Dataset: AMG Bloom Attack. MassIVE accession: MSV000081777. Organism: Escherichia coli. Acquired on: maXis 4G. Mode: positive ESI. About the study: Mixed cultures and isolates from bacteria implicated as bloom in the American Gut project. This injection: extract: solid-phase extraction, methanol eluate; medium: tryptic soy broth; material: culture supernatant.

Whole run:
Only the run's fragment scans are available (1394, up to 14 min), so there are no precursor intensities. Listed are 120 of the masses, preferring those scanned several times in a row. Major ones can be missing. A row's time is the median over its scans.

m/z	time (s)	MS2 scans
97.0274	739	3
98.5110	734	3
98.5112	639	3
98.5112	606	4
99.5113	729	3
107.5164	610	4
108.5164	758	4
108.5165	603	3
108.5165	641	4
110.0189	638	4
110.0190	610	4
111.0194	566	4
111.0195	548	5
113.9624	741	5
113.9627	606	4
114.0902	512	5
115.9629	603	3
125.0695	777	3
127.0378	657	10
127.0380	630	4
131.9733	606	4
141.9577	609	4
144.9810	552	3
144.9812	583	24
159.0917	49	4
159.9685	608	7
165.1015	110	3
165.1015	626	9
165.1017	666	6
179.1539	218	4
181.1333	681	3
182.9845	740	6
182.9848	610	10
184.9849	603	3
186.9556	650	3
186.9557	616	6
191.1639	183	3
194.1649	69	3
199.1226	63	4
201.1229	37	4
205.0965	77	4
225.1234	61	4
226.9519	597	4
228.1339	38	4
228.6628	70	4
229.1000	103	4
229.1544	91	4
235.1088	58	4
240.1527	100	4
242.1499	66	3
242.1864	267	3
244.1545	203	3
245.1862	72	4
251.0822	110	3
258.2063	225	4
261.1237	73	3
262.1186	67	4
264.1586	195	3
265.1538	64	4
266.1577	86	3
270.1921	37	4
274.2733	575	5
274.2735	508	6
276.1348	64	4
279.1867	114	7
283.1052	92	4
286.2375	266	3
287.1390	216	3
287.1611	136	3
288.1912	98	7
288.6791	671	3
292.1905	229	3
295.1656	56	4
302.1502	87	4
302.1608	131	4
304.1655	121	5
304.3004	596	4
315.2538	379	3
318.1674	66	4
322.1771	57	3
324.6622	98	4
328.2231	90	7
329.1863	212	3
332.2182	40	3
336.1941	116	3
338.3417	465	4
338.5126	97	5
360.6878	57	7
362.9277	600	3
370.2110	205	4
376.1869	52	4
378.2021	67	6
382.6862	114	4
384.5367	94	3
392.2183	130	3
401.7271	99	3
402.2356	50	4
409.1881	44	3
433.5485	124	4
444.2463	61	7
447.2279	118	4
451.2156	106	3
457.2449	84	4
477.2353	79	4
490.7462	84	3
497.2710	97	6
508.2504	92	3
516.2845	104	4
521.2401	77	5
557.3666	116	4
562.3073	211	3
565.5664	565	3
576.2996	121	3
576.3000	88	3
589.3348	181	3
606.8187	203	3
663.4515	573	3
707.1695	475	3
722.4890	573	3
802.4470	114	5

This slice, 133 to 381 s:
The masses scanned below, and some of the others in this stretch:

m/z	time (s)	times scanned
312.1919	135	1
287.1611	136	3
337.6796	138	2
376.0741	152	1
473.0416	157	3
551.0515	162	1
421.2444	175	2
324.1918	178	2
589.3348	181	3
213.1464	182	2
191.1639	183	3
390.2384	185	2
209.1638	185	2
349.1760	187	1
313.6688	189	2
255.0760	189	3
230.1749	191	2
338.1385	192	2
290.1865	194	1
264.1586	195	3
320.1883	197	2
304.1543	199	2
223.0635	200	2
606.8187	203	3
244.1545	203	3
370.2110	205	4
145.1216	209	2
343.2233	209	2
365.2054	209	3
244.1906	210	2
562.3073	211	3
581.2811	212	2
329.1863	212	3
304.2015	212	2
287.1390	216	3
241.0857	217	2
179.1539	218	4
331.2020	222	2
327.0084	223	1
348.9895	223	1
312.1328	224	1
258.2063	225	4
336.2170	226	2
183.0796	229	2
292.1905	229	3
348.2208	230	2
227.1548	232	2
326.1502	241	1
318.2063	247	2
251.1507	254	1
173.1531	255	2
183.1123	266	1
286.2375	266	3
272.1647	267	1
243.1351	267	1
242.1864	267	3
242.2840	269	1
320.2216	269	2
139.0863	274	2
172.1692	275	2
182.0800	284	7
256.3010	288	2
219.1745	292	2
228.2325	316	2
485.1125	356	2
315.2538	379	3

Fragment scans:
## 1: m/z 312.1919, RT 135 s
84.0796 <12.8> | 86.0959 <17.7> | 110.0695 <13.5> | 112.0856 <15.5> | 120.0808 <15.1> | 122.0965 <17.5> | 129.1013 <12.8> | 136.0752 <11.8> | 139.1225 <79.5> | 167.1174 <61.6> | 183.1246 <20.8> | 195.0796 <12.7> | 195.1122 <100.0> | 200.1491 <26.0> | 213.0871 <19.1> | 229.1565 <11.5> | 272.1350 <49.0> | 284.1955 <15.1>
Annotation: Losses from the precursor: CO to 284.1955. By mass alone: 167.1174 C9H15N2O+, 139.1225 C8H15N2+, 136.0752 C8H10NO+, 122.0965 C8H12N+, 120.0808 C8H10N+, 112.0856 C5H10N3+, 86.0959 C5H12N+, 84.0796 C5H10N+. Often a marker: 120.0808 (phenylalanine immonium), 86.0959 (leucine or isoleucine immonium); isomers are possible. Formula candidates: C15H26N3O4+ 0.27. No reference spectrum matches.

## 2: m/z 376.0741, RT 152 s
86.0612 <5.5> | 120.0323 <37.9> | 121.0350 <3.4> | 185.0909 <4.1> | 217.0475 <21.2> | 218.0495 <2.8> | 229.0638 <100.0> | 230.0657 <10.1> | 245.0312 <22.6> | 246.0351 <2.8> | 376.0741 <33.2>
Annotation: Formula: undetermined. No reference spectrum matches.

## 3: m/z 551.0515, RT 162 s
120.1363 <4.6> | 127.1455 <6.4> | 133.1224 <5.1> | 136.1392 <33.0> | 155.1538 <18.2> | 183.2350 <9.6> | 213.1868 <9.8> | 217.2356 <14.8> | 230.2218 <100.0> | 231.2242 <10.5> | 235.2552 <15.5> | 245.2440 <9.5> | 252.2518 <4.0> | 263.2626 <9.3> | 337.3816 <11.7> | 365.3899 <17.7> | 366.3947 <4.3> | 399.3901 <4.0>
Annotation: By mass alone: 155.1538 C9H19N2+, 133.1224 C7H17O2+. Formula: undetermined. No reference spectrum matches.

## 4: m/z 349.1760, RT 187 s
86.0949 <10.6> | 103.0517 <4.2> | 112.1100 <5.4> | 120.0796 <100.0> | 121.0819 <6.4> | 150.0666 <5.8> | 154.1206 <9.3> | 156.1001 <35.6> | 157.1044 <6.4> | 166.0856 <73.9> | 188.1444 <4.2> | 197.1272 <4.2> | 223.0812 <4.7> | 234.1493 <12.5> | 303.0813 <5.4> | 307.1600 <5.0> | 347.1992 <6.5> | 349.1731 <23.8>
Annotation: C18H25N2O5+; most likely C18H24N2O5 as [M+H]+. No structure assigned. (p = 0.94).
Fragment ions:
- 86.0949 C5H12N+
- 120.0796 C8H10N+
- 154.1206 C9H16NO+
- 156.1001 C8H14NO2+
- 166.0856 C9H12NO2+
- 197.1272 C10H17N2O2+
- 349.1731 C18H25N2O5+ (precursor)

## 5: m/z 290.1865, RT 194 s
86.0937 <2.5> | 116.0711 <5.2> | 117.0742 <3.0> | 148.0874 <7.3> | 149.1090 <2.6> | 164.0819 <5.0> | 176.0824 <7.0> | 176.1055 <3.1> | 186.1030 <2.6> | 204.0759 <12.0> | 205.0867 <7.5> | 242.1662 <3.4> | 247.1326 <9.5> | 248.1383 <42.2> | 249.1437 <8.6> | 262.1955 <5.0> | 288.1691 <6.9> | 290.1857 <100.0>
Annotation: Ion formula C16H24N3O2+; adduct and structure open. (p = 0.93).
Fragment ions:
- 148.0874 C10H12O+•
- 164.0819 C10H12O2+•
- 176.0824 C11H12O2+•
- 176.1055 C11H14NO+
- 204.0759 C10H10N3O2+
- 248.1383 C13H18N3O2+
- 290.1857 C16H24N3O2+ (precursor)

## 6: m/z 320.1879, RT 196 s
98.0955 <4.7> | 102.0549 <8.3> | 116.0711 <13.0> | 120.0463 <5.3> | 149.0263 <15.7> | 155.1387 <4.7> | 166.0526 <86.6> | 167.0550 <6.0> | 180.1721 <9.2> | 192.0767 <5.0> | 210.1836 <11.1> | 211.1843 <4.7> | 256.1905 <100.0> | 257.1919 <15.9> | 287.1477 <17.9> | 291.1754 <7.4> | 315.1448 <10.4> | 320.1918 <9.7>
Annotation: C15H30NO4S+; most likely C15H29NO4S as [M+H]+. No structure assigned. (p = 0.98). Likely class: Carboxylic acids and derivatives.
Possible structures for C15H29NO4S [M+H]+ (probability):
- 2-(decanoylamino)-4-methylsulfinylbutanoic acid, CCCCCCCCCC(=O)NC(CCS(C)=O)C(=O)O (in silico) (0.16)
- not listed (0.84)
Fragment ions:
- 98.0955 C6H12N+
- 102.0549 C4H8NO2+
- 120.0463 C4H10NOS+
- 149.0263 C5H9O3S+
- 166.0526 C5H12NO3S+
- 210.1836 C13H24NO+
- 256.1905 C14H26NO3+

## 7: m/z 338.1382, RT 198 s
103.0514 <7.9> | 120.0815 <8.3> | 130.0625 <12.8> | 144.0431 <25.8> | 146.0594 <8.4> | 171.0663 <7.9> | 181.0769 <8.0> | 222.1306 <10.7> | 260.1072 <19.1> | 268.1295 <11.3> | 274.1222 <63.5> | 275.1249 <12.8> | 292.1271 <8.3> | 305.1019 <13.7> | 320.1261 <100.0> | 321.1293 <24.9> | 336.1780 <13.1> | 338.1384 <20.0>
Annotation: Ion formula C20H20NO4+; adduct and structure open. (p = 0.98).
Fragment ions:
- 144.0431 C9H6NO+
- 146.0594 C9H8NO+
- 268.1295 C17H18NO2+
- 274.1222 C19H16NO+
- 305.1019 C19H15NO3+•
- 320.1261 C20H18NO3+
- 338.1384 C20H20NO4+ (precursor)

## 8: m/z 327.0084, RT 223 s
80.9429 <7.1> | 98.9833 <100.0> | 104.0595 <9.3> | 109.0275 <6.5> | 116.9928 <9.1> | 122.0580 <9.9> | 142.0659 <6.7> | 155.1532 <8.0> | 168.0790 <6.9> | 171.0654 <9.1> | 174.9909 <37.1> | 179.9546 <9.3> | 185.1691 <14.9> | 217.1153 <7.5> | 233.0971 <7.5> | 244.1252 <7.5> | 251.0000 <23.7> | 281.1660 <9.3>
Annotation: [M+H]+ of C9H18Cl3O4P; a weak lead is Tris(1-chloro-2-propyl)phosphate, CC(CCl)OP(=O)(OC(C)CCl)OC(C)CCl or something close to it. (p = 0.58).
Possible structures for C9H18Cl3O4P [M+H]+ (probability):
- Tris(1-chloro-2-propyl)phosphate, CC(CCl)OP(=O)(OC(C)CCl)OC(C)CCl (0.43)
- Tris(2-chloropropyl) phosphate, CC(Cl)COP(=O)(OCC(C)Cl)OCC(C)Cl (0.10)
- Tris(3-chloropropyl) phosphate, O=P(OCCCCl)(OCCCCl)OCCCCl (0.05)
- bis(1-chloropropan-2-yl) 2-chloropropyl phosphate, CC(Cl)COP(=O)(OC(C)CCl)OC(C)CCl (0.04)
- 1-chloropropan-2-yl bis(3-chloropropyl) phosphate, CC(CCl)OP(=O)(OCCCCl)OCCCCl (0.03)
- not listed (0.35)

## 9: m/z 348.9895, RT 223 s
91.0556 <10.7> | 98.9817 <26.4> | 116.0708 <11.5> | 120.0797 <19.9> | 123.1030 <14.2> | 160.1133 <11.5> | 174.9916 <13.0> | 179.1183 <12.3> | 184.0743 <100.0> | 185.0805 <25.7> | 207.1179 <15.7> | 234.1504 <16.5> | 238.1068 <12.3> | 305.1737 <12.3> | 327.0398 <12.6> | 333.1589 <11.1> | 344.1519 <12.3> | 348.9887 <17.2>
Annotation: Comes out with scan 8, and together they fit one molecule, C9H18Cl3O4P, as [M+H]+ there and [M+Na]+ here. Going by this scan only: By mass alone: 120.0797 C8H10N+, 116.0708 C5H10NO2+. Often a marker: 120.0797 (phenylalanine immonium); isomers are possible. Formula: undetermined. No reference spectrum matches.

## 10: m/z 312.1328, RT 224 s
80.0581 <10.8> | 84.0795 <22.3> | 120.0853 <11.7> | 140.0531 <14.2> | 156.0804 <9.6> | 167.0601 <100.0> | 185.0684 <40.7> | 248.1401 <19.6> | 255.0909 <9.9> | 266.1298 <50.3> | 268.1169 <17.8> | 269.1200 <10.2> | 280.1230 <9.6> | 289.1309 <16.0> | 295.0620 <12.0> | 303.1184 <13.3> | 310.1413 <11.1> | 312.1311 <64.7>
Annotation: Tentative composition C17H18N3O3+.

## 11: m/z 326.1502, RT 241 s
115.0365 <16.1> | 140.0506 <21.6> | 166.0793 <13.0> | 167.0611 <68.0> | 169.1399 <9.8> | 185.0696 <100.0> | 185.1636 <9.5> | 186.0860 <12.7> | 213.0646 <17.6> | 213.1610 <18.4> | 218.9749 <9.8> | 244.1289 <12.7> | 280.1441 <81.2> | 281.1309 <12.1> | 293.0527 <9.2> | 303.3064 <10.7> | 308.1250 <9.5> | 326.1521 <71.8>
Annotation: Losses from the precursor: CH2O2 to 280.1441. Formula: undetermined. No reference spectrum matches.

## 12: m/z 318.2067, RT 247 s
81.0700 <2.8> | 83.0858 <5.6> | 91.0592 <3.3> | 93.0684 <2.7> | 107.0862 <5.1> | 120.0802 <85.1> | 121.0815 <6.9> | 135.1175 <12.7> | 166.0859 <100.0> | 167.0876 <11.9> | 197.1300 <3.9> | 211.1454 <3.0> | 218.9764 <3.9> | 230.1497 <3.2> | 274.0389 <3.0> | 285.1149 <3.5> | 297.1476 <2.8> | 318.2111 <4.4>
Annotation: Ion formula C19H28NO3+; adduct and structure open. (p = 1.00). Likely class: Carboxylic acids and derivatives.
Fragment ions:
- 83.0858 C6H11+
- 120.0802 C8H10N+
- 166.0859 C9H12NO2+

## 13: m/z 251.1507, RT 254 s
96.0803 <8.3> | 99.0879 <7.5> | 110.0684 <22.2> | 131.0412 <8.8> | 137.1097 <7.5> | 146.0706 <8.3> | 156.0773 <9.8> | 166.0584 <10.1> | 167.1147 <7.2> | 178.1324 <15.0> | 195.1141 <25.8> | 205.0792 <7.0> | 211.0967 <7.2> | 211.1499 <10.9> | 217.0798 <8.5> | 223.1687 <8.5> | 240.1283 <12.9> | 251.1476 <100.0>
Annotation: Tentative composition C12H19N4O2+. This scan alone may not settle the call.

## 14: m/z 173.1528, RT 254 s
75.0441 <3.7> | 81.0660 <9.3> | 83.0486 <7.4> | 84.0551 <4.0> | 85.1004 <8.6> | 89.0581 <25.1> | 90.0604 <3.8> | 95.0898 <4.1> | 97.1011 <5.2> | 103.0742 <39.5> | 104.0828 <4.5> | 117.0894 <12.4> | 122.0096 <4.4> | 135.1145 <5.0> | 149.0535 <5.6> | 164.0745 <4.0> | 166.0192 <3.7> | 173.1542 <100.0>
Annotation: Losses from the precursor: C4H8 to 117.0894. Formula candidates: C10H21O2+ 0.62. The first would be C10H20O2 as [M+H]+. Under C10H21O2+: assigned ions: 117.0894 C6H13O2+, 103.0742 C5H11O2+, 97.1011 C7H13+, 85.1004 C6H13+, 83.0486 C5H7O+, 75.0441 C3H7O2+. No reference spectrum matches.

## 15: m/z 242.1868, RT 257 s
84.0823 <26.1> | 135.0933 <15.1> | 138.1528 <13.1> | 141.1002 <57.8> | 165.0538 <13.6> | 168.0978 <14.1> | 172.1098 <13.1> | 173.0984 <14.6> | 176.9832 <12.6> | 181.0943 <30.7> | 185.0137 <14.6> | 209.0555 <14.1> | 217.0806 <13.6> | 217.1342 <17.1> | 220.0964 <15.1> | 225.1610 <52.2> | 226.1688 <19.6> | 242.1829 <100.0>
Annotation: Tentative composition C12H24N3O2+. This scan alone may not settle the call. Much of the strong signal is not assigned to this ion.

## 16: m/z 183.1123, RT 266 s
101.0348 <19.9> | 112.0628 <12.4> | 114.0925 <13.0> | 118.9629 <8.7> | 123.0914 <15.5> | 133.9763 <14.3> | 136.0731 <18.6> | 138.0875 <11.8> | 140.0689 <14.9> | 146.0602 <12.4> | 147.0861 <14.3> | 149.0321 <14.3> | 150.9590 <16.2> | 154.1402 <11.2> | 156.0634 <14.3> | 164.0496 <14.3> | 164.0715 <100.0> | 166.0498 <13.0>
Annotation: Tentative composition C9H15N2O2+.

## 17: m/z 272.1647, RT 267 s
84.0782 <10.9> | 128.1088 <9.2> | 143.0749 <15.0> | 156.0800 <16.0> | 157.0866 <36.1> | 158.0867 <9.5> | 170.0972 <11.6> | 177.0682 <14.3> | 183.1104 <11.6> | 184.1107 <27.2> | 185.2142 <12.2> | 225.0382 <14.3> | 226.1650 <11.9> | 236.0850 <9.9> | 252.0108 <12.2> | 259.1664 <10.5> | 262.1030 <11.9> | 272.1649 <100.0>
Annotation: By mass alone: 156.0800 C11H10N+. Formula candidates: C17H22NO2+ 0.23. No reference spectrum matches.

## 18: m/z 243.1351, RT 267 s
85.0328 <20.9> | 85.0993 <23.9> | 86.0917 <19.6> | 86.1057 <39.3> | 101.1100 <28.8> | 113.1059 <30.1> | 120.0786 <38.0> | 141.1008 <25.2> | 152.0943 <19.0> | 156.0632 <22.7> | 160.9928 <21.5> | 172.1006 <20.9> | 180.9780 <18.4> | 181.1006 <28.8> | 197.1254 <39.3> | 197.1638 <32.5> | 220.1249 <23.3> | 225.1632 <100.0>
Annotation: Tentative composition C11H19N2O4+. The call may need more than this one scan. Much of the strong signal is not assigned to this ion.

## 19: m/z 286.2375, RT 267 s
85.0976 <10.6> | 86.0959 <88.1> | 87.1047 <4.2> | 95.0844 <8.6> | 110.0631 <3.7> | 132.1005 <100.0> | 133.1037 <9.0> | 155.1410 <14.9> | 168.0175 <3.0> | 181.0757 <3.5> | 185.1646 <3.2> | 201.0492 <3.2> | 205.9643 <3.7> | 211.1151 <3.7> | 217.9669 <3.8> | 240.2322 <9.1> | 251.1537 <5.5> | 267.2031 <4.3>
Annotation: [M+H]+ of C16H31NO3; a weak lead is 2-(decanoylamino)hexanoic acid, CCCCCCCCCC(=O)NC(CCCC)C(=O)O or something close to it. (p = 0.51). Likely class: Carboxylic acids and derivatives.
Fragment ions:
- 86.0959 C5H12N+
- 95.0844 C7H11+
- 132.1005 C6H14NO2+
- 155.1410 C10H19O+
- 240.2322 C15H30NO+

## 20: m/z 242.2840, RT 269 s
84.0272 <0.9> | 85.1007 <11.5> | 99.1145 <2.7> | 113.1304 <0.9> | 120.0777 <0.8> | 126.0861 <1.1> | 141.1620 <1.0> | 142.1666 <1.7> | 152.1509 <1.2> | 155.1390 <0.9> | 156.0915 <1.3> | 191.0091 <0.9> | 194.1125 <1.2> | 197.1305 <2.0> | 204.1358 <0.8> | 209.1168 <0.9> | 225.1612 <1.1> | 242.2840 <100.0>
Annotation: Ion formula C16H36N+; adduct and structure open. (p = 1.00).
Fragment ions:
- 85.1007 C6H13+
- 141.1620 C10H21+
- 242.2840 C16H36N+ (precursor)

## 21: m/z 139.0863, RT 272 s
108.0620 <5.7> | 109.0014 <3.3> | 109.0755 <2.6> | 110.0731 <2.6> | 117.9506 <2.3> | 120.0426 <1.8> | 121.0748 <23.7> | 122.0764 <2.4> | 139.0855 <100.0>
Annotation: C7H11N2O+; most likely C7H10N2O as [M+H]+. No structure assigned. This scan alone may not settle the call. (p = 0.80).
Fragment ions:
- 109.0755 C6H9N2+
- 121.0748 C7H9N2+
- 139.0855 C7H11N2O+ (precursor)

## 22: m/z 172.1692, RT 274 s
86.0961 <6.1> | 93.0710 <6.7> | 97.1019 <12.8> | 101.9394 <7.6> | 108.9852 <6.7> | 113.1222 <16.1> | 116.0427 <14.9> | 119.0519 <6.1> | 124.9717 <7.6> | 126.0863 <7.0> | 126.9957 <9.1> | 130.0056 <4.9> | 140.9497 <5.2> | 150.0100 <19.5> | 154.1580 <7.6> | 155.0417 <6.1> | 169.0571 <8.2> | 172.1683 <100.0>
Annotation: C10H22NO+; most likely C10H21NO as [M+H]+. No structure assigned.

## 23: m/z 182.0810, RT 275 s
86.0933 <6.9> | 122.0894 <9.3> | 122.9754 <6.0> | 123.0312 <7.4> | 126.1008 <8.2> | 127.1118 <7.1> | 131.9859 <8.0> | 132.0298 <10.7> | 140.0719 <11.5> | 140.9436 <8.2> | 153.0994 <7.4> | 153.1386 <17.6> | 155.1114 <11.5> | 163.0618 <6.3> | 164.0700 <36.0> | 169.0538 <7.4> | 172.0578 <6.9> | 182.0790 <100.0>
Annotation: C9H12NO3+; most likely C9H11NO3 as [M+H]+. No structure assigned.

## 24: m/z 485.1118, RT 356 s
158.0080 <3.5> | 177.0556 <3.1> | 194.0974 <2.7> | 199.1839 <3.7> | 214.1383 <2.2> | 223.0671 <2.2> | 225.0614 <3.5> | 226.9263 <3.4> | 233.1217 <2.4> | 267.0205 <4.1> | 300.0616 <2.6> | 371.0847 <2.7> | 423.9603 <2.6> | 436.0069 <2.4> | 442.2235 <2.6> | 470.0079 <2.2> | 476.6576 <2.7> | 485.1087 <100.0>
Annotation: Ion formula C23H21F3N2NaO3S+; adduct and structure open. Another ion of the same compound would help confirm this. (p = 0.94).
Fragment ions:
- 158.0080 C3H6F2NO2S+
- 485.1087 C23H21F3N2NaO3S+ (precursor)

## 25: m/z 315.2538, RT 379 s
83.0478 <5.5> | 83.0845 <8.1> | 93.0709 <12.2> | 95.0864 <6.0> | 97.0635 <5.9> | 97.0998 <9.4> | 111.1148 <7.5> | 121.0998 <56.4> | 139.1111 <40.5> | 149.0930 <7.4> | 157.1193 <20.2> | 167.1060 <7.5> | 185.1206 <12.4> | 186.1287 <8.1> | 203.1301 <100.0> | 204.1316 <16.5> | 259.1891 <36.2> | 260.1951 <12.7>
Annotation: [M+H]+ of C18H34O4, probably Dibutyl sebacate, CCCCOC(=O)CCCCCCCCC(=O)OCCCC.

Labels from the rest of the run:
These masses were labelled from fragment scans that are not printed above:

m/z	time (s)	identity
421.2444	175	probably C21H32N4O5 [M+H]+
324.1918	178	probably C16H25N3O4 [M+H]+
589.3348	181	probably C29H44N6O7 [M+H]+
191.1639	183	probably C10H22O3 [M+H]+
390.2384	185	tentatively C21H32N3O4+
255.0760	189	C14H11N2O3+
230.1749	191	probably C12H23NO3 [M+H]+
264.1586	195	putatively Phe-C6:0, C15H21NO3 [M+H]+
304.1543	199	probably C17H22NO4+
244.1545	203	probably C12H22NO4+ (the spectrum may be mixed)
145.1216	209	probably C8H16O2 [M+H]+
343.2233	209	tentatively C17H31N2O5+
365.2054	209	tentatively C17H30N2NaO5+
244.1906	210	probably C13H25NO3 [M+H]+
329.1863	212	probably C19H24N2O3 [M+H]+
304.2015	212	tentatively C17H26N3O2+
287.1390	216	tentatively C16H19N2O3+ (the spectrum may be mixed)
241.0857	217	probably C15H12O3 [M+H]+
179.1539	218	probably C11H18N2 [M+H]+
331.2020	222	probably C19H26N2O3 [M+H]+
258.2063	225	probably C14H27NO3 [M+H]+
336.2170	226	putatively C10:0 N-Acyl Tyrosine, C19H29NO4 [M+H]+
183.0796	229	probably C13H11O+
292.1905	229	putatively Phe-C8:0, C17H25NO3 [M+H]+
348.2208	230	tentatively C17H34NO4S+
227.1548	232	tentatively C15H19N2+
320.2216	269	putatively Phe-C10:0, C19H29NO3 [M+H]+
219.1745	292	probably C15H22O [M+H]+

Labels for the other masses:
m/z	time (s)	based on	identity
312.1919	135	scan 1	no label
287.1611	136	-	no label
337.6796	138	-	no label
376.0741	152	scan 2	no label
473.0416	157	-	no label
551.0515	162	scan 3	no label
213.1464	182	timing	probably [M+Na]+ of the molecule that gives 191.1639 (C10H22O3)
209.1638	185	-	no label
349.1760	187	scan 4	probably C18H24N2O5 [M+H]+
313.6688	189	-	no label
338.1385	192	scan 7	C20H20NO4+
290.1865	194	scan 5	C16H24N3O2+
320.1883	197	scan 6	probably C15H29NO4S [M+H]+
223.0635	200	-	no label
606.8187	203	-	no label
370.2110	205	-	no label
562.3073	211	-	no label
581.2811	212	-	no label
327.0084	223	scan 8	tentatively Tris(1-chloro-2-propyl)phosphate or an isomer, C9H18Cl3O4P [M+H]+, usually a lab contaminant
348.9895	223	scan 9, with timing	probably [M+Na]+ of the molecule that gives 327.0084 (tentatively Tris(1-chloro-2-propyl)phosphate or an isomer), usually a lab contaminant
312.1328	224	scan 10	tentatively C17H18N3O3+
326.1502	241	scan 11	no label
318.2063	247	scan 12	C19H28NO3+
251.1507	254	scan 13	tentatively C12H19N4O2+
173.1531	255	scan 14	no label
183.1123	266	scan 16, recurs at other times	tentatively C9H15N2O2+ (perhaps background, or a peak's tail)
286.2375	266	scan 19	tentatively 2-(decanoylamino)hexanoic acid or an isomer, C16H31NO3 [M+H]+
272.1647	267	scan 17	no label
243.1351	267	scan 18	tentatively C11H19N2O4+ (the spectrum may be mixed)
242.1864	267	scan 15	tentatively C12H24N3O2+ (the spectrum may be mixed)
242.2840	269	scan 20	C16H36N+
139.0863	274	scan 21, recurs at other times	probably C7H10N2O [M+H]+ (perhaps background, or a peak's tail)
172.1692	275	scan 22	probably C10H21NO [M+H]+
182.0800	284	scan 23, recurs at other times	probably C9H11NO3 [M+H]+ (perhaps background, or a peak's tail)
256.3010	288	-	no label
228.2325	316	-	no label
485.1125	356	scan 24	probably C23H21F3N2NaO3S+
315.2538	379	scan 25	likely Dibutyl sebacate, C18H34O4 [M+H]+, usually a lab contaminant

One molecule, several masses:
- At 183 s, 2 masses probably come from one molecule, C10H22O3: 191.1639 [M+H]+ and 213.1464 [M+Na]+.
- At 223 s, 2 masses probably come from one molecule, tentatively Tris(1-chloro-2-propyl)phosphate or an isomer (C9H18Cl3O4P), usually a lab contaminant: 327.0084 [M+H]+ and 348.9895 [M+Na]+.